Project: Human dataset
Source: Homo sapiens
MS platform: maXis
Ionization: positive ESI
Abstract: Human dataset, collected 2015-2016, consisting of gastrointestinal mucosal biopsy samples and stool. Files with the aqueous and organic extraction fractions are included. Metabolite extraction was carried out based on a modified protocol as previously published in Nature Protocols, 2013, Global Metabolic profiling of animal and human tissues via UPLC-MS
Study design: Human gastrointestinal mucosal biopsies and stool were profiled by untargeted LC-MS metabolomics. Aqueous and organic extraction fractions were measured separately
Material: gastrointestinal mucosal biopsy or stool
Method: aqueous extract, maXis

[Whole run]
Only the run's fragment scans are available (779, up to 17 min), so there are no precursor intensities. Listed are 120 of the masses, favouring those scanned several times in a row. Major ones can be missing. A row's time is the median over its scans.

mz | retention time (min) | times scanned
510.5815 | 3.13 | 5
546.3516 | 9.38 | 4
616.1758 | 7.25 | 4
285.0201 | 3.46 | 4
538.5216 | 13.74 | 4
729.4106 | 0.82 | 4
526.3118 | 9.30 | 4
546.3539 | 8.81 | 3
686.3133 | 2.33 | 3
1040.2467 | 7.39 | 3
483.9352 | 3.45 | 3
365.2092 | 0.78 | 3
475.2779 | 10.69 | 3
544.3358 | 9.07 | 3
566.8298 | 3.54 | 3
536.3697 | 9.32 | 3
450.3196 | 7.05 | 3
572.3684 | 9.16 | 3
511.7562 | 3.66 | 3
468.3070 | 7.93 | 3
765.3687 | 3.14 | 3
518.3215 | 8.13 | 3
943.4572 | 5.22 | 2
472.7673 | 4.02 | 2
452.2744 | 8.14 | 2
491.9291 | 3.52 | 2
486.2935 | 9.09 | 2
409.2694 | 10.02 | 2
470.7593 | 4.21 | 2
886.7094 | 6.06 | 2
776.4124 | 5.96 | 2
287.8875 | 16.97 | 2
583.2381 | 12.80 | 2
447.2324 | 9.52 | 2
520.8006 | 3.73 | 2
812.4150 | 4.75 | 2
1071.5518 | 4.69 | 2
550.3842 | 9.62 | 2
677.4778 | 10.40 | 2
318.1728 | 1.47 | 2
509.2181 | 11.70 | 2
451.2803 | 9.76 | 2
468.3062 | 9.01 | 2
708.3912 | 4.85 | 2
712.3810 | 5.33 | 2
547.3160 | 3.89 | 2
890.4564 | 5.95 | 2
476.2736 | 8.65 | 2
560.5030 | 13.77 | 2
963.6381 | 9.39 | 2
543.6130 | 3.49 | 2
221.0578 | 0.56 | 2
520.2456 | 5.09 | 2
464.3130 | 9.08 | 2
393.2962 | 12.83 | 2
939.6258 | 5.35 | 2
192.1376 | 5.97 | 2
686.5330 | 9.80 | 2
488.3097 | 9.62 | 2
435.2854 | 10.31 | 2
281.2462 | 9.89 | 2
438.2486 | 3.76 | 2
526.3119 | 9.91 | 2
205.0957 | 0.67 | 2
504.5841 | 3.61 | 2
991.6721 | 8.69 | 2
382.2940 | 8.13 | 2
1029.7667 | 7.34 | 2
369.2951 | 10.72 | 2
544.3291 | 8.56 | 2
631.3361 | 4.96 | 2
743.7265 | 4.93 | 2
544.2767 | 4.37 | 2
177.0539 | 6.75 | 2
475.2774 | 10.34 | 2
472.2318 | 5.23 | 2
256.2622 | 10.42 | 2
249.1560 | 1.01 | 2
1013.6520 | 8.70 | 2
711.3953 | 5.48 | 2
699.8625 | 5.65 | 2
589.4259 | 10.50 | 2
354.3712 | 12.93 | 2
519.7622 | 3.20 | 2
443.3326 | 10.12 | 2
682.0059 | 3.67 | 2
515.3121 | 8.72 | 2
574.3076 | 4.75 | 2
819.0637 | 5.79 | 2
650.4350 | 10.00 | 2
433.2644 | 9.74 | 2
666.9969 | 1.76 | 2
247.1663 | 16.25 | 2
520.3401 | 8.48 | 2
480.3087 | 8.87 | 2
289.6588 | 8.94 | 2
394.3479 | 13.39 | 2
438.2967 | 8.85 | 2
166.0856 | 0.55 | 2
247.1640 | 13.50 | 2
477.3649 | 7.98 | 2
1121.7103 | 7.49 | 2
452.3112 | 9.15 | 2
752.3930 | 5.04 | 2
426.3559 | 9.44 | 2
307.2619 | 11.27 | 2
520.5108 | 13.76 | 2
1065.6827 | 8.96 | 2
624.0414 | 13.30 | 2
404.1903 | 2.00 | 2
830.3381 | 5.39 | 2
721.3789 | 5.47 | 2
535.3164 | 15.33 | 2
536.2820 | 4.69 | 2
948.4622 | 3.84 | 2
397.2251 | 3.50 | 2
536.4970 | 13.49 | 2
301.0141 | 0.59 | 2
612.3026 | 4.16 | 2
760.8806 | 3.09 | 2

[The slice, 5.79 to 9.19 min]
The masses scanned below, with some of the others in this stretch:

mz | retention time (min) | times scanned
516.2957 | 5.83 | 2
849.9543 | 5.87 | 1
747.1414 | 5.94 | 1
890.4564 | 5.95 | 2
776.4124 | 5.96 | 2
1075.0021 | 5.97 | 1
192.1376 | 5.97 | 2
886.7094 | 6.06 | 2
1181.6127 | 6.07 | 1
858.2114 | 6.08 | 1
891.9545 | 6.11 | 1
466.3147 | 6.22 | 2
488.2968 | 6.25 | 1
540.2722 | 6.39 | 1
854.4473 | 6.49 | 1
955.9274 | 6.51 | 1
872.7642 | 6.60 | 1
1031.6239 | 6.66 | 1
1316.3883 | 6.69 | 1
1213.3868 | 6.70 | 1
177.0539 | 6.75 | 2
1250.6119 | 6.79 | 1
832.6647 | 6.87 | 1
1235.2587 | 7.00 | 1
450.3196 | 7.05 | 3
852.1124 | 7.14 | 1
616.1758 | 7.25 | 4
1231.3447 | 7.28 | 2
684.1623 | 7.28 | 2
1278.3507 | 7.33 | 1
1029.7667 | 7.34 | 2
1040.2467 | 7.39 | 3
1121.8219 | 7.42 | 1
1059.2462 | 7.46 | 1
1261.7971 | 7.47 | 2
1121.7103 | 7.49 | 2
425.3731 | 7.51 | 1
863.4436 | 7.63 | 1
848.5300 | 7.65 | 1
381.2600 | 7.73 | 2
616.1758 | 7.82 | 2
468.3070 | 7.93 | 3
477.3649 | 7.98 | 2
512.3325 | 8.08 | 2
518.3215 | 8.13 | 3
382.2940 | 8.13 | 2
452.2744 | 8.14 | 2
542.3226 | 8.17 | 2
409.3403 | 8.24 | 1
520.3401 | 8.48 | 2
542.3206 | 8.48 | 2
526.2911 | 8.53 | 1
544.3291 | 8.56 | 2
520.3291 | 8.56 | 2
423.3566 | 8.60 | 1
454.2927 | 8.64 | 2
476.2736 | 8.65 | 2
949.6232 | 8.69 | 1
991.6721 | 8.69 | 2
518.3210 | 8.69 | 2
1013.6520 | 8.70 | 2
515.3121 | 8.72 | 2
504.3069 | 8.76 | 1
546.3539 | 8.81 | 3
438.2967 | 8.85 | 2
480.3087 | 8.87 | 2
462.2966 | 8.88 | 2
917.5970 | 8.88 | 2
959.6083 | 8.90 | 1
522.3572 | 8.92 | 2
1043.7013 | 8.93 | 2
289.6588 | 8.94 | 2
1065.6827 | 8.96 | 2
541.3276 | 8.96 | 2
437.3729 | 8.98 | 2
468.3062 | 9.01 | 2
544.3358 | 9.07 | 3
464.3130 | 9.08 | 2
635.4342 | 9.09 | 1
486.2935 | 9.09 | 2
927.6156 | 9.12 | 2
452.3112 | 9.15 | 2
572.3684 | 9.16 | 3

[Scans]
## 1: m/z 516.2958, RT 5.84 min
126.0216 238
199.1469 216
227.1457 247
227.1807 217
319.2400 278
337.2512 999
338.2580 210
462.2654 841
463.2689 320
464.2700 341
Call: Formula C26H45NO7S, ion [M+H]+. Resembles Taurocholic acid (CC(CCC(=O)NCCS(=O)(=O)O)C1CCC2C3C(O)CC4CC(O)CCC4(C)C3CC(O)C12C) but not peak for peak; possibly an isomer.
Peaks: 126.0216 C2H8NO3S+; 199.1469 C15H19+; 227.1457 C13H23OS+; 319.2400 C24H31+; 337.2512 C24H33O+; 462.2654 C26H40NO4S+ (loss of 3 H2O); 464.2700 C22H42NO7S+ (loss of C4H4)

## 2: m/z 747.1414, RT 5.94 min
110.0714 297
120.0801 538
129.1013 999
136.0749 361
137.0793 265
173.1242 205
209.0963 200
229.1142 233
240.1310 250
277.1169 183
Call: Candidate ion formulas, none certain: C22H39N2O22S2+ 0.09. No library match.

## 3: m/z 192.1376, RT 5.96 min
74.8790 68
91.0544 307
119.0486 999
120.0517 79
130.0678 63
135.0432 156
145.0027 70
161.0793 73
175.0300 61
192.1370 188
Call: The ion is C12H18NO+. This scan alone may not settle the call.
Peaks: 91.0544 C7H7+; 119.0486 C8H7O+ (loss of C4H11N); 192.1370 precursor

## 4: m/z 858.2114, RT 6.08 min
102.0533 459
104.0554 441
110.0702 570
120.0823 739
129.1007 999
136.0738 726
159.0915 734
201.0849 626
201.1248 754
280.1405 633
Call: Small ions: 102.0533 C4H8NO2+. No formula scored well. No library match.

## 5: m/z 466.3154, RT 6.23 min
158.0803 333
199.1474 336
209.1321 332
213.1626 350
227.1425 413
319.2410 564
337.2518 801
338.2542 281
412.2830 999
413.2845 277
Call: Putatively glycocholic acid (C26H43NO6, [M+H]+): C1C(O)CCC2(C)C1CC(O)C1C2CC(O)C2(C)C(C(C)CCC(=O)NCC(=O)O)CCC12.
Peaks: 158.0803 C7H12NO3+ (piece *C(C)CCC(=O)NCC(=O)O); 199.1474 C15H19+; 209.1321 C16H17+; 213.1626 C16H21+; 227.1425 C16H19O+; 319.2410 C24H31+; 337.2518 C24H33O+; 412.2830 C26H38NO3+ (loss of 3 H2O)

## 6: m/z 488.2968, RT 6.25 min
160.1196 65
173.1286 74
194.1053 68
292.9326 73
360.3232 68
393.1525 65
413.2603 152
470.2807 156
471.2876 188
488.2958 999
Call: Comes out with scan 5, and the two masses fit one molecule, C26H43NO6, as [M+H]+ there and [M+Na]+ here. So this ion is probably C26H43NNaO6+.

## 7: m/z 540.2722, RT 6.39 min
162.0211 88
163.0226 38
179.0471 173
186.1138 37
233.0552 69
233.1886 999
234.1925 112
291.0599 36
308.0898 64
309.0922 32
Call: Ion formula probably C26H42N3O7S+. Class: Carboxylic acids and derivatives.
Peaks: 162.0211 C5H8NO3S+; 233.0552 C11H9N2O4+; 233.1886 C16H25O+

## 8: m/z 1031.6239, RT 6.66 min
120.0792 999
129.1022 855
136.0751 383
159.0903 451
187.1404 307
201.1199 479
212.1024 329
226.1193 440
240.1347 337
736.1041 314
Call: Ion formula probably C47H98N2NaO16P2+. Another ion of the same compound would help confirm this.
Peaks: 136.0751 C8H10NO+; 201.1199 C7H18N2NaO3+

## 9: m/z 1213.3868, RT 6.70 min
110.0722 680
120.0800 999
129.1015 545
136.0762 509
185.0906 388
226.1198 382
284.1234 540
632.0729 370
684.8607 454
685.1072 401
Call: No formula scored well. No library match.

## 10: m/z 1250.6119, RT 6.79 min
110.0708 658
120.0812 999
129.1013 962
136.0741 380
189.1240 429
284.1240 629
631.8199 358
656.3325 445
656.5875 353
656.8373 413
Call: C68H84N9O14+; most likely C34H40N4O7 as [2M+NH4]+. No structure assigned. Another ion of the same compound would help confirm this.
Peaks: 110.0708 C5H8N3+; 189.1240 C8H17N2O3+

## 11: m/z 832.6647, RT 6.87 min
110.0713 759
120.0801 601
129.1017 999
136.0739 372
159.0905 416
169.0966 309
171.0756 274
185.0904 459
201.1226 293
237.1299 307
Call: No formula scored well. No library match.

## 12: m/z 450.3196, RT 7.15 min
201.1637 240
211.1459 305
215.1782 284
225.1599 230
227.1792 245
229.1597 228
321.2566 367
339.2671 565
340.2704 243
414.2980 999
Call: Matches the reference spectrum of glycodeoxycholic acid. Formula C26H43NO5, ion [M+H]+, structure CC(CCC(=O)NCC(=O)O)C1CCC2C3CCC4CC(O)CCC4(C)C3CC(O)C12C.
Peaks: 201.1637 C15H21+; 211.1459 C16H19+; 215.1782 C16H23+; 227.1792 C17H23+; 229.1597 C16H21O+; 321.2566 C24H33+; 339.2671 C24H35O+; 414.2980 C26H40NO3+ (loss of 2 H2O)

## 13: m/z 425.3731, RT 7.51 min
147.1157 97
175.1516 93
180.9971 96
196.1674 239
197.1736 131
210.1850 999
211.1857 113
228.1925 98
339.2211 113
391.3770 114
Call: Ion formula probably C25H49N2O3+. This scan alone may not settle the call.
Peaks: 147.1157 C11H15+; 196.1674 C12H22NO+; 210.1850 C13H24NO+

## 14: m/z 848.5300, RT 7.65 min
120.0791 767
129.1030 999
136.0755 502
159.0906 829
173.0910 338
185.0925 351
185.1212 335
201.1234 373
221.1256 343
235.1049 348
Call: No formula scored well. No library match.

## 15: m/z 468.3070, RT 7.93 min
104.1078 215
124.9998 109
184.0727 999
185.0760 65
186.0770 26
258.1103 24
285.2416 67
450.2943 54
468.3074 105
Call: Level 3: LPC 14:0 | C22H46NO7P | [M+H]+.
Peaks: 104.1078 C5H14NO+; 124.9998 C2H6O4P+; 184.0727 C5H15NO4P+; 285.2416 C17H33O3+; 450.2943 C22H45NO6P+ (loss of H2O); 468.3074 precursor

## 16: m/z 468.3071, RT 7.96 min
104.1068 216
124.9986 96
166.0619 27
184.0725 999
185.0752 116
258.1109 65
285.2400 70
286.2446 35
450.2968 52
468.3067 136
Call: Lipid: LPC 14:0 (C22H46NO7P, [M+H]+).
Peaks: 104.1068 C5H14NO+; 124.9986 C2H6O4P+; 184.0725 C5H15NO4P+; 258.1109 C8H21NO6P+; 285.2400 C17H33O3+; 450.2968 C22H45NO6P+ (loss of H2O); 468.3067 precursor

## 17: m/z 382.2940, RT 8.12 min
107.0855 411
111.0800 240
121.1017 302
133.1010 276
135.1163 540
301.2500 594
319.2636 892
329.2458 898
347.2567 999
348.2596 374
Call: The ion is C22H40NO4+.
Peaks: 107.0855 C8H11+; 111.0800 C7H11O+; 121.1017 C9H13+; 133.1010 C10H13+; 135.1163 C10H15+; 301.2500 C21H33O+; 319.2636 C21H35O2+ (loss of CH5NO2); 329.2458 C22H33O2+ (loss of 2 H2O + NH3); 347.2567 C22H35O3+ (loss of H2O + NH3)

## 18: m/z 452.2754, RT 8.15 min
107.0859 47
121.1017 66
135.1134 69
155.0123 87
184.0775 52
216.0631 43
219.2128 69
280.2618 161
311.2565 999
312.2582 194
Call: The ion is C21H43NO7P+.
Peaks: 107.0859 C8H11+; 121.1017 C9H13+; 184.0775 C12H10NO+; 219.2128 C16H27+; 280.2618 C18H34NO+; 311.2565 C19H35O3+

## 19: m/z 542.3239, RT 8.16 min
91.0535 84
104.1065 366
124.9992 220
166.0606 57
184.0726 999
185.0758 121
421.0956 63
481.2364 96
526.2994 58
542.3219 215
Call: lysophosphatidylcholine; LPC 20:5; C28H48NO7P; [M+H]+.
Peaks: 91.0535 C7H7+; 104.1065 C5H14NO+; 124.9992 C2H6O4P+; 166.0606 C5H13NO3P+; 184.0726 C5H15NO4P+; 542.3219 precursor

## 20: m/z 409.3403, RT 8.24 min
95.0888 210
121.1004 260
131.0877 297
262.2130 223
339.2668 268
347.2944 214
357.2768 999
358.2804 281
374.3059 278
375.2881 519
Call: Ion formula probably C24H45N2O3+.
Peaks: 121.1004 C9H13+; 262.2130 C17H28NO+; 339.2668 C19H35N2O3+ (loss of C5H10); 347.2944 C23H39O2+ (loss of CH6N2O); 374.3059 C24H40NO2+ (loss of H2O + NH3)

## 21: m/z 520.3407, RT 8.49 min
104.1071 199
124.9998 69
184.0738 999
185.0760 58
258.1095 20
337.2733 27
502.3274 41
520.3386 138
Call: [M+H]+ of LPC 18:2, C26H50NO7P (rule-based lipid annotation). The chain is known only by its carbons and double bonds.
Peaks: 104.1071 C5H14NO+; 124.9998 C2H6O4P+; 502.3274 C26H49NO6P+ (loss of H2O); 520.3386 precursor

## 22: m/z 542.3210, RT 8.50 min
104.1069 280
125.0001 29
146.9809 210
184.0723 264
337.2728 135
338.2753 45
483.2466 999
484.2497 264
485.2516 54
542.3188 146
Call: Elutes with scan 21, and together they fit one molecule, C26H50NO7P, as [M+H]+ there and [M+Na]+ here. So this ion is probably C26H50NNaO7P+.
Peaks: 104.1069 C5H14NO+; 146.9809 C2H5NaO4P+; 483.2466 C23H41NaO7P+ (loss of C3H9N); 542.3188 precursor

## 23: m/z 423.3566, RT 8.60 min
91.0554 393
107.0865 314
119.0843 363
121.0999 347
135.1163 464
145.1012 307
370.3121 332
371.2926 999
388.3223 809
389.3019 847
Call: Precursor loses H2O + NH3 to 388.3223. Small ions: 107.0865 C8H11+. Candidate ion formulas, none certain: C25H47N2O3+ 0.46. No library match.

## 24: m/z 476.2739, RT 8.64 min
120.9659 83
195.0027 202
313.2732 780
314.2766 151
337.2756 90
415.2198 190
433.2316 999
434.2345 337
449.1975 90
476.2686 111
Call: C21H44NO7P, [M+Na]+: LPE 16:0 or an isomer (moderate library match). The spectrum gives chain length, not branching or attachment site. Class: lysophosphatidylethanolamine.
Peaks: 313.2732 C19H37O3+; 415.2198 C19H37NaO6P+ (loss of C2H7NO); 433.2316 C19H39NaO7P+ (loss of C2H5N); 476.2686 precursor

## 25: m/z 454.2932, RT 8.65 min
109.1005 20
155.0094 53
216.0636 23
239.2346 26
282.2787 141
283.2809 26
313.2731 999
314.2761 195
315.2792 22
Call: Comes out with scan 24, and the two masses fit one molecule, C21H44NO7P, as [M+Na]+ there and [M+H]+ here. Level 3: LPE 16:0 | C21H44NO7P | [M+H]+. Branching and the place of the chain on the backbone are not determined.
Peaks: 155.0094 C3H8O5P+; 282.2787 C18H36NO+; 313.2731 C19H37O3+

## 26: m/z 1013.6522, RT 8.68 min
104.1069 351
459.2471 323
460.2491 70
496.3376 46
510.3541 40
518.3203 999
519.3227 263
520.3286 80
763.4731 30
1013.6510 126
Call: The ion is C48H100N2NaO14P2+. Class: Glycerophospholipids.
Peaks: 104.1069 C5H14NO+

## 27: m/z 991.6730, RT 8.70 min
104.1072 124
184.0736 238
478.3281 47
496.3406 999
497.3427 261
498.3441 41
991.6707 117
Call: The ion is C48H101N2O14P2+. Class: Glycerophospholipids.
Peaks: 104.1072 C5H14NO+; 991.6707 precursor

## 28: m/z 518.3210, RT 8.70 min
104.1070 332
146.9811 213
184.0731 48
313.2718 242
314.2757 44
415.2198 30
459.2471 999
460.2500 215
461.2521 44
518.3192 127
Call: [M+Na]+ of LPC 16:0, C24H50NO7P.
Peaks: 104.1070 C5H14NO+; 146.9811 C2H5NaO4P+; 313.2718 C19H37O3+; 459.2471 C21H41NaO7P+ (loss of C3H9N); 518.3192 precursor

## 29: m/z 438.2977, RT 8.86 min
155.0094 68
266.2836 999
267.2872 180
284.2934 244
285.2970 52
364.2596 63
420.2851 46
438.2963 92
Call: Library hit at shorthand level: LPE O-16:1 | C21H44NO6P | [M+H]+. Class: ether lysophosphatidylethanolamine.
Peaks: 155.0094 C3H8O5P+; 266.2836 C18H36N+; 284.2934 C18H38NO+; 364.2596 C18H39NO4P+ (loss of C3H6O2); 420.2851 C21H43NO5P+ (loss of H2O); 438.2963 precursor

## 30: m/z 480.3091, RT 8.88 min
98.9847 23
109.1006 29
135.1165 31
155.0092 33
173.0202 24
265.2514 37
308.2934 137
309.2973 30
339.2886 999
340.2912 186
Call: Lipid: LPE 18:1 (C23H46NO7P, [M+H]+).
Peaks: 308.2934 C20H38NO+; 339.2886 C21H39O3+

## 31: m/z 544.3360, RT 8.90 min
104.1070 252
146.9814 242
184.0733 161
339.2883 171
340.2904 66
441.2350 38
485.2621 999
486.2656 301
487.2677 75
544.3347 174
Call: C26H52NNaO7P+; most likely C26H52NO7P as [M+Na]+. No structure assigned. Class: Glycerophospholipids.
Peaks: 104.1070 C5H14NO+; 146.9814 C2H5NaO4P+; 485.2621 C23H43NaO7P+ (loss of C3H9N); 544.3347 precursor

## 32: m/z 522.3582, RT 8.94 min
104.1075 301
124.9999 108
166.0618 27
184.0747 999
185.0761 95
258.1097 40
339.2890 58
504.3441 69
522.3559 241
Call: [M+H]+ of LPC 18:1, C26H52NO7P; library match, given at the level the spectrum supports. The chain is known only by its carbons and double bonds. Belongs to lysophosphatidylcholine.
Peaks: 104.1075 C5H14NO+; 124.9999 C2H6O4P+; 166.0618 C5H13NO3P+; 339.2890 C21H39O3+; 504.3441 C26H51NO6P+ (loss of H2O); 522.3559 precursor

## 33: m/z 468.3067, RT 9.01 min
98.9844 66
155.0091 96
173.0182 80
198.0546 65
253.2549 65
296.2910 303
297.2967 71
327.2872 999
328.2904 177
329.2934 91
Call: LPE 17:0, C22H46NO7P, [M+H]+; lysophosphatidylethanolamine by its class-specific fragments.
Peaks: 98.9844 H4O4P+; 155.0091 C3H8O5P+; 253.2549 C17H33O+; 296.2910 C19H38NO+; 327.2872 C20H39O3+

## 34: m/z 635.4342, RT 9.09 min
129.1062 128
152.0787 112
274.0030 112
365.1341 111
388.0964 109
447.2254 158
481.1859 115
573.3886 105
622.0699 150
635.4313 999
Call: Ion formula probably C31H64NaO11+. Another ion of the same compound would help confirm this.

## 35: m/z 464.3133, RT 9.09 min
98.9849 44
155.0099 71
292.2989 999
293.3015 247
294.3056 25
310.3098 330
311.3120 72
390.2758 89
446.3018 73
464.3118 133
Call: Lipid LPE O-18:2 (C23H46NO6P, [M+H]+), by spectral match. Class: ether lysophosphatidylethanolamine.
Peaks: 155.0099 C3H8O5P+; 292.2989 C20H38N+; 310.3098 C20H40NO+; 390.2758 C20H41NO4P+ (loss of C3H6O2); 446.3018 C23H45NO5P+ (loss of H2O); 464.3118 precursor

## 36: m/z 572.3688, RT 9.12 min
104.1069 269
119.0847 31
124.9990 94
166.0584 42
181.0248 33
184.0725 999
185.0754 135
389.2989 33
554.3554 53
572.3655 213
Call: [M+H]+ of LPC 22:4, C30H54NO7P.
Peaks: 104.1069 C5H14NO+; 124.9990 C2H6O4P+; 184.0725 C5H15NO4P+; 554.3554 C30H53NO6P+ (loss of H2O); 572.3655 precursor

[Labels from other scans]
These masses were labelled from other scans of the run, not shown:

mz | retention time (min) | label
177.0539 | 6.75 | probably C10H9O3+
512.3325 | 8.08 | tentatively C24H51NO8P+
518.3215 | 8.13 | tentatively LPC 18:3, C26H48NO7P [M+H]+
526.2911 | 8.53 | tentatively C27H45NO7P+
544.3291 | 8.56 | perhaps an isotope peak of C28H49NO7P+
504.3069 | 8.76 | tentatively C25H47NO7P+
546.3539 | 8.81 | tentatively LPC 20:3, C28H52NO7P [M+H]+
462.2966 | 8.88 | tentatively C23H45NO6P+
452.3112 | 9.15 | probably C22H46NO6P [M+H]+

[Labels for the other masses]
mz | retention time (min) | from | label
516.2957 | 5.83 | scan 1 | tentatively Taurocholic acid or an isomer, C26H45NO7S [M+H]+
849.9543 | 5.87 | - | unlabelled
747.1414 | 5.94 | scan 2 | unlabelled
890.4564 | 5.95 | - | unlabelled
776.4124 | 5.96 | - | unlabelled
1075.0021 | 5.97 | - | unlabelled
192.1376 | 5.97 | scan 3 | probably C12H18NO+
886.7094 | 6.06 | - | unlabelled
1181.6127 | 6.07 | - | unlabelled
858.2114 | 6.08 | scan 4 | unlabelled
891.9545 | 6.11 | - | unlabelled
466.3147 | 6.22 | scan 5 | putatively glycocholic acid, C26H43NO6 [M+H]+
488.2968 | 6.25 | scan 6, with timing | probably [M+Na]+ of the molecule that gives 466.3147 (putatively glycocholic acid)
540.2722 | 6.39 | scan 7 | tentatively C26H42N3O7S+
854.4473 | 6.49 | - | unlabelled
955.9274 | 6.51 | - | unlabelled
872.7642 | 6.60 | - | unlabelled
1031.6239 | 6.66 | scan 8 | tentatively C47H98N2NaO16P2+
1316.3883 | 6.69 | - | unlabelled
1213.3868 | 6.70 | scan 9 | unlabelled
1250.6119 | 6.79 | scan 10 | probably C34H40N4O7 [2M+NH4]+
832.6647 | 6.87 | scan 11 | unlabelled
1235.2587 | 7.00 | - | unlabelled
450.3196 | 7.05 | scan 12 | putatively glycodeoxycholic acid, C26H43NO5 [M+H]+
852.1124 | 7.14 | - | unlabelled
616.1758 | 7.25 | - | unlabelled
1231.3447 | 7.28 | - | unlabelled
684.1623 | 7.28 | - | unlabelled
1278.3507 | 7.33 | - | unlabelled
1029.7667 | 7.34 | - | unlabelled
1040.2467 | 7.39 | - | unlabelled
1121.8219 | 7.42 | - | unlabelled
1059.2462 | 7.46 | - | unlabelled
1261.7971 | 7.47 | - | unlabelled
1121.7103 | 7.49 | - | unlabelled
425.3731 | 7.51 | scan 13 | tentatively C25H49N2O3+
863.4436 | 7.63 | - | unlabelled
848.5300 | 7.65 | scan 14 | unlabelled
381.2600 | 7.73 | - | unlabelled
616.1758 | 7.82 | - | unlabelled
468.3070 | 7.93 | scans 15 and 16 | LPC 14:0, C22H46NO7P [M+H]+
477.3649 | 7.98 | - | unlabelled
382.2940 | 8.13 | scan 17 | C22H40NO4+
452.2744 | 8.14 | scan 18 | C21H43NO7P+
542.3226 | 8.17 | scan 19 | LPC 20:5, C28H48NO7P [M+H]+
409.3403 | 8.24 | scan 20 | tentatively C24H45N2O3+
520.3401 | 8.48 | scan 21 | LPC 18:2, C26H50NO7P [M+H]+
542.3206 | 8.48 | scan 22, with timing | probably [M+Na]+ of the molecule that gives 520.3401 (LPC 18:2)
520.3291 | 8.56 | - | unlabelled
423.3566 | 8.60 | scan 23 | unlabelled
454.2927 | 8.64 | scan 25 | LPE 16:0, C21H44NO7P [M+H]+
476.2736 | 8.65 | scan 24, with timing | probably [M+Na]+ of the molecule that gives 454.2927 (LPE 16:0)
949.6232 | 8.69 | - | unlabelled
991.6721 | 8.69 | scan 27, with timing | probably [2M+H]+ of the molecule that gives 518.3210 (LPC 16:0)
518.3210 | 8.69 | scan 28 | LPC 16:0, C24H50NO7P [M+Na]+
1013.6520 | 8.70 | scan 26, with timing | probably [2M+Na]+ of the molecule that gives 518.3210 (LPC 16:0)
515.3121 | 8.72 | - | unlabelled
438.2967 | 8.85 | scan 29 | putatively LPE O-16:1, C21H44NO6P [M+H]+
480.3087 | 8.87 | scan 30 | LPE 18:1, C23H46NO7P [M+H]+
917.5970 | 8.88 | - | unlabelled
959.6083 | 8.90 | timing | probably [2M+H]+ of the molecule that gives 480.3087 (LPE 18:1)
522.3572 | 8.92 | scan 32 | putatively LPC 18:1, C26H52NO7P [M+H]+
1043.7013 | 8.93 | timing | probably [2M+H]+ of the molecule that gives 522.3572 (putatively LPC 18:1)
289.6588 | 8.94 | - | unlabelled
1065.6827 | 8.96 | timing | probably [2M+Na]+ of the molecule that gives 522.3572 (putatively LPC 18:1)
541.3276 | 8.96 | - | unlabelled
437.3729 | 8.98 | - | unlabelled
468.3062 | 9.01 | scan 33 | LPE 17:0, C22H46NO7P [M+H]+
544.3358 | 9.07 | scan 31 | probably C26H52NO7P [M+Na]+
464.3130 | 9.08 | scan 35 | putatively LPE O-18:2, C23H46NO6P [M+H]+
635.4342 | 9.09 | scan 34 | tentatively C31H64NaO11+
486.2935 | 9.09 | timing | probably [M+Na]+ of the molecule that gives 464.3130 (putatively LPE O-18:2)
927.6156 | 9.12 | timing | probably [2M+H]+ of the molecule that gives 464.3130 (putatively LPE O-18:2)
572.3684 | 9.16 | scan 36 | LPC 22:4, C30H54NO7P [M+H]+

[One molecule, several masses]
- At 6.22 min, 2 masses probably come from one molecule, putatively glycocholic acid (C26H43NO6): 466.3147 [M+H]+ and 488.2968 [M+Na]+.
- At 8.48 min, 2 masses probably come from one molecule, LPC 18:2 (C26H50NO7P): 520.3401 [M+H]+ and 542.3206 [M+Na]+.
- At 8.64 min, 2 masses probably come from one molecule, LPE 16:0 (C21H44NO7P): 454.2927 [M+H]+ and 476.2736 [M+Na]+.
- At 8.69 min, 3 masses probably come from one molecule, LPC 16:0 (C24H50NO7P): 518.3210 [M+Na]+, 991.6721 [2M+H]+ and 1013.6520 [2M+Na]+.
- At 8.87 min, 2 masses probably come from one molecule, LPE 18:1 (C23H46NO7P): 480.3087 [M+H]+ and 959.6083 [2M+H]+.
- At 8.92 min, 3 masses probably come from one molecule, putatively LPC 18:1 (C26H52NO7P): 522.3572 [M+H]+, 1043.7013 [2M+H]+ and 1065.6827 [2M+Na]+.
- At 9.08 min, 3 masses probably come from one molecule, putatively LPE O-18:2 (C23H46NO6P): 464.3130 [M+H]+, 486.2935 [M+Na]+ and 927.6156 [2M+H]+.